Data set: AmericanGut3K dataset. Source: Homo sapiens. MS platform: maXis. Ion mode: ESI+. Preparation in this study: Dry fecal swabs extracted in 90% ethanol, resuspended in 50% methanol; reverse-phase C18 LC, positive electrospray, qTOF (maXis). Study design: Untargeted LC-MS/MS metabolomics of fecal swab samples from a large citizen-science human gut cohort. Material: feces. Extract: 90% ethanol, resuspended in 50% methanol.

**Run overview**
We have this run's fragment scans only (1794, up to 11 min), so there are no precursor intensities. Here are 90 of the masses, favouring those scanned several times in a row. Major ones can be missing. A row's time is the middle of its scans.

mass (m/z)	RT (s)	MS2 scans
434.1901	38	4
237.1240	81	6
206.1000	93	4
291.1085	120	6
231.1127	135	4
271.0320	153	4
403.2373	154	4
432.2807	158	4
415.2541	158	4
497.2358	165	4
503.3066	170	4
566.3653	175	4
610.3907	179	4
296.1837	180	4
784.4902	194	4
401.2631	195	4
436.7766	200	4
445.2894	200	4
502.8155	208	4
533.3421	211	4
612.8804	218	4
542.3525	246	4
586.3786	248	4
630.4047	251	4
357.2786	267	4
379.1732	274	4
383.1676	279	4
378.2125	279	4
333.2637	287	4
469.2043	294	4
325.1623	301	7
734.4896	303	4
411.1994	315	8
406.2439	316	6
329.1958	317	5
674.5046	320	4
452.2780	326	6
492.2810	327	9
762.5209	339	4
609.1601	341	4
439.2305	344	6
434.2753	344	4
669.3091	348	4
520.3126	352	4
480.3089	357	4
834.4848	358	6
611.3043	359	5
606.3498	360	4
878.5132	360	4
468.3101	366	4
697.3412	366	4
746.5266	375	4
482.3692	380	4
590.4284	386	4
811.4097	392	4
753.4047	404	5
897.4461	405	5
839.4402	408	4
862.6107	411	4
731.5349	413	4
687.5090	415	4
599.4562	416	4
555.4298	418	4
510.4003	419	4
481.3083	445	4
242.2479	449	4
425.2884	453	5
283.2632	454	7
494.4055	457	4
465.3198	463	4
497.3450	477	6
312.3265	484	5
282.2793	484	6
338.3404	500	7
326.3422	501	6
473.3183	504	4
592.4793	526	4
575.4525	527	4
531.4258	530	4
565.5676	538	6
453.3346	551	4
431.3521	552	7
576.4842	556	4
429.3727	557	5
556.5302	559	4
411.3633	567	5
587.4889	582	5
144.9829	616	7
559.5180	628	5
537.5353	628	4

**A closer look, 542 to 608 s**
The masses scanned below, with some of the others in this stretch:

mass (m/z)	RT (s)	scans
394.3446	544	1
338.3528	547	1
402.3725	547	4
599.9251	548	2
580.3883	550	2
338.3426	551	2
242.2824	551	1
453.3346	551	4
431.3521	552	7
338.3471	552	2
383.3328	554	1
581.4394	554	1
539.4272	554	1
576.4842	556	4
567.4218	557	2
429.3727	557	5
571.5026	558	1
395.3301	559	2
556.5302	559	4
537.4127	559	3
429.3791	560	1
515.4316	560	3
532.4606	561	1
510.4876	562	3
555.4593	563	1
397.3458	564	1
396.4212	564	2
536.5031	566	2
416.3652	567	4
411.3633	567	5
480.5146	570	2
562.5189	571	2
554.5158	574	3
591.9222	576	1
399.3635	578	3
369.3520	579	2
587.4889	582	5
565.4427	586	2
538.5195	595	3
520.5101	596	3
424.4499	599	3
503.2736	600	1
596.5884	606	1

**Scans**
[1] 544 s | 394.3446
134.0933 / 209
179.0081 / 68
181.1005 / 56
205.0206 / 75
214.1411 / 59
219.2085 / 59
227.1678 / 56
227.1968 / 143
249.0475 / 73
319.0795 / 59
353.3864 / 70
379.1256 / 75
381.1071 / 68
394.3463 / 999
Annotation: Composition C28H44N+; not identified further. A better scan would help confirm this.

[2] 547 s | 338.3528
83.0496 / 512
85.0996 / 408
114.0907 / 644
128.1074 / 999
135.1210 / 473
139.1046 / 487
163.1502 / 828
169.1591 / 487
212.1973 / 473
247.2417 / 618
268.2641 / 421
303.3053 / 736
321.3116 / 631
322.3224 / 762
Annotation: Low-mass fragments fit 128.1074 C7H14NO+, 83.0496 C5H7O+. Formula: undetermined. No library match.

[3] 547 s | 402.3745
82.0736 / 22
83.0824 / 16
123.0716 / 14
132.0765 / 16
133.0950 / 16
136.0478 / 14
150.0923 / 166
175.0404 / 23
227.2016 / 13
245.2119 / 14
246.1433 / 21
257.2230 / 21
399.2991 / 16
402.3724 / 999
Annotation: Best ion formula, uncertain: C27H48NO+. A better scan would help confirm this.

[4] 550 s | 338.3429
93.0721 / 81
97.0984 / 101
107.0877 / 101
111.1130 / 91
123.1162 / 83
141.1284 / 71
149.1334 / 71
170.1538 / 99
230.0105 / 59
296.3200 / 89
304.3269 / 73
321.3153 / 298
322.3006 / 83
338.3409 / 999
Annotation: A weak lead: FA 22:1 amide, C22H43NO, [M+H]+.

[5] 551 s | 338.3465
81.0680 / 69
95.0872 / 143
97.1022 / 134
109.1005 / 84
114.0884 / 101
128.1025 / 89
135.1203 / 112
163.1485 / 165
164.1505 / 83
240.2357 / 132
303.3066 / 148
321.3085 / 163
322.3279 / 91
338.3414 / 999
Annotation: Low-mass fragments fit 109.1005 C8H13+. Formula: undetermined. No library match.

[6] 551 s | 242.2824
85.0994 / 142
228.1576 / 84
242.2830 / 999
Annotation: Composition C16H36N+; not identified further. A better scan would help confirm this.

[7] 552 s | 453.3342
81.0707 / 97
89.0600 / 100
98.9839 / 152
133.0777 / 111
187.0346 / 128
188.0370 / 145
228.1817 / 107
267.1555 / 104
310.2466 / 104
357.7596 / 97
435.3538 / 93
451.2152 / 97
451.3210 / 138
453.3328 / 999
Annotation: Best ion formula, uncertain: C28H46NaO3+. This ion alone may not settle the call.

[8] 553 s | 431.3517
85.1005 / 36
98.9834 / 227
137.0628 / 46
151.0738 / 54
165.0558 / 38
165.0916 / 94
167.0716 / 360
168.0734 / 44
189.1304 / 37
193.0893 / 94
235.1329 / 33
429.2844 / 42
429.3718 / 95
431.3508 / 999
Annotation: Best ion formula, uncertain: C28H47O3+. A better scan would help confirm this.

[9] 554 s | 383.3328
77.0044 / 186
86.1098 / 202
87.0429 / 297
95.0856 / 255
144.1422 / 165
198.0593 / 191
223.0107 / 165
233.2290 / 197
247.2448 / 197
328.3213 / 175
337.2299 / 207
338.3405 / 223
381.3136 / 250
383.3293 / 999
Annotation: Best ion formula, uncertain: C27H43O+. A better scan would help confirm this.

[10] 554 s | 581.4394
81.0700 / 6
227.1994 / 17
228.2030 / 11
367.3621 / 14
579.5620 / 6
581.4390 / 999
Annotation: Likely formula C32H62O7 ([M+Na]+, ion C32H62NaO7+).

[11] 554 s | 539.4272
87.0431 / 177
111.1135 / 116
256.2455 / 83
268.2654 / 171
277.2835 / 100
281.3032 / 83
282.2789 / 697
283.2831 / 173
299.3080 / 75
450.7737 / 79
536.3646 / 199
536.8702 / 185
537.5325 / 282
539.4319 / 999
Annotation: Low-mass fragments fit 87.0431 C4H7O2+. Formula: undetermined. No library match.

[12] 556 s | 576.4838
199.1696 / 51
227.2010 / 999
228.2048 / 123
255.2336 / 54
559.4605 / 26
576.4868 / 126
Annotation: Comes out with scan 10, and the two masses fit one molecule, C32H62O7, as [M+Na]+ there and [M+NH4]+ here. [M+NH4]+ of C32H62O7; a weak lead is CCCCCCCCCCCC(=O)OCCOCCOCCOCCOC(=O)CCCCCCCCCCC or something close to it.
Peak assignments:
- 576.4868 C32H66NO7+ (precursor)
- 227.2010 C14H27O2+
- 199.1696 C12H23O2+

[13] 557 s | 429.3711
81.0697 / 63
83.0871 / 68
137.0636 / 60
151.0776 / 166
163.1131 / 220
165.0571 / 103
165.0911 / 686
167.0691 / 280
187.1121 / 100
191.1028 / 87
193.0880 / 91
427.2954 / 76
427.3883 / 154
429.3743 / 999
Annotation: Composition C29H49O2+; not identified further. A better scan would help confirm this.

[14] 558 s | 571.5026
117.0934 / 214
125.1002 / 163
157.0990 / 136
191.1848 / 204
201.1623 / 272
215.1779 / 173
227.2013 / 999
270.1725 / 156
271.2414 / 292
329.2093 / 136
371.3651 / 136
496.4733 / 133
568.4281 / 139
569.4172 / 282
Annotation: Tentative formulas, best first: C33H67N2O5+, score 0.12. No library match.

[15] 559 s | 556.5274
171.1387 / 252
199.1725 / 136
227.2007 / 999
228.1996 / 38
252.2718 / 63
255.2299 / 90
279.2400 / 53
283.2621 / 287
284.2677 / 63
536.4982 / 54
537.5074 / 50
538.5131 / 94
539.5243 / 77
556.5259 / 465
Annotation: Composition C34H70NO4+; not identified further. A better scan would help confirm this.
Peak assignments:
- 556.5259 C34H70NO4+ (precursor)
- 283.2621 C18H35O2+
- 255.2299 C16H31O2+
- 227.2007 C14H27O2+

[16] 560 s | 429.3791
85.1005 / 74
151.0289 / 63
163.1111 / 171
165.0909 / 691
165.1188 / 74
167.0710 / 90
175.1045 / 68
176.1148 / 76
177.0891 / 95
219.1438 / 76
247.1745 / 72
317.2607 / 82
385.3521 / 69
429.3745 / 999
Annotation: Low-mass fragments fit 85.1005 C6H13+. Formula: undetermined. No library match.

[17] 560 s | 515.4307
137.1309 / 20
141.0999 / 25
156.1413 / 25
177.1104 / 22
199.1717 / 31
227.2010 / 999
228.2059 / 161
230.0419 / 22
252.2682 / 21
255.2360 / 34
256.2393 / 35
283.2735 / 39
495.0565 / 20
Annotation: Best ion formula, uncertain: C30H59O6+. A better scan would help confirm this.
Peak assignments:
- 227.2010 C14H27O2+
Possible structures for C30H58O6 [M+H]+ (probability):
- 2-[2-(2-dodecanoyloxyethoxy)ethoxy]ethyl dodecanoate, CCCCCCCCCCCC(=O)OCCOCCOCCOC(=O)CCCCCCCCCCC, p=12%
- other, p=88%

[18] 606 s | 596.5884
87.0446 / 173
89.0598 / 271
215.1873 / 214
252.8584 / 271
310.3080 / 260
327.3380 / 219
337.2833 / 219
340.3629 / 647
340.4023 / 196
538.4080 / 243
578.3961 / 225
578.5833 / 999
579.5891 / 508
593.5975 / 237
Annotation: Low-mass fragments fit 89.0598 C4H9O2+, 87.0446 C4H7O2+. Often a marker: 89.0598 (polyethylene glycol unit); isomers are possible. Formula: undetermined. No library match.

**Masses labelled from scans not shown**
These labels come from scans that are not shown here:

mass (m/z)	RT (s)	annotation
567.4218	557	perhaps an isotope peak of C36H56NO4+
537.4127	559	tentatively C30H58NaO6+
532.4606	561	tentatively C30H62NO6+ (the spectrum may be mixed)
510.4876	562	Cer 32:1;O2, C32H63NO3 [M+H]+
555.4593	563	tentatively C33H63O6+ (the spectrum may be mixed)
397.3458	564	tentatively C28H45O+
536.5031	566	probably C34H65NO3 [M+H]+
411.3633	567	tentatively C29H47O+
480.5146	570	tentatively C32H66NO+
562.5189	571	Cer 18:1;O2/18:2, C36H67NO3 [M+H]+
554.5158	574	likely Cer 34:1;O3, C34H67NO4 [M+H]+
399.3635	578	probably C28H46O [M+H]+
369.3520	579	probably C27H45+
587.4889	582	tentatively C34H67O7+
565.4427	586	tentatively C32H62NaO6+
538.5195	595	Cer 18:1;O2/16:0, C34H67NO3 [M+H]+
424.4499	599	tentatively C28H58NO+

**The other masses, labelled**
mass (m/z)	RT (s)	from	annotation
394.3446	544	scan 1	probably C28H44N+
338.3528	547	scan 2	no label
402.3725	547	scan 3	tentatively C27H48NO+
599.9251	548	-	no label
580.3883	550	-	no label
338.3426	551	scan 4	tentatively FA 22:1 amide, C22H43NO [M+H]+, usually a lab contaminant
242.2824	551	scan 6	probably C16H36N+
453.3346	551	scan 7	tentatively C28H46NaO3+
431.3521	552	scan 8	tentatively C28H47O3+
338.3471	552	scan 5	no label
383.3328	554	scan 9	tentatively C27H43O+
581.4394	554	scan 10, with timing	probably [M+Na]+ of the molecule that gives 576.4842 (C32H62O7), usually a lab contaminant
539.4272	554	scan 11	no label
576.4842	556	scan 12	tentatively CCCCCCCCCCCC(=O)OCCOCCOCCOCCOC(=O)CCCCCCCCCCC or an isomer, C32H62O7 [M+NH4]+, usually a lab contaminant
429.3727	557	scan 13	probably C29H49O2+
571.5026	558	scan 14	no label
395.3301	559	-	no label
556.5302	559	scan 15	probably C34H70NO4+
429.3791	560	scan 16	no label
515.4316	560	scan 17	tentatively C30H59O6+
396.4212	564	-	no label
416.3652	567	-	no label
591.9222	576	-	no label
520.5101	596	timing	probably [M+H-H2O]+ of the molecule that gives 538.5195 (Cer 18:1;O2/16:0)
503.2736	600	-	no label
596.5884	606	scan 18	no label

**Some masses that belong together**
- At 556 s, 2 masses probably come from one molecule, tentatively CCCCCCCCCCCC(=O)OCCOCCOCCOCCOC(=O)CCCCCCCCCCC or an isomer (C32H62O7), usually a lab contaminant: 576.4842 [M+NH4]+ and 581.4394 [M+Na]+.
- At 595 s, 2 masses probably come from one molecule, Cer 18:1;O2/16:0 (C34H67NO3): 538.5195 [M+H]+ and 520.5101 [M+H-H2O]+.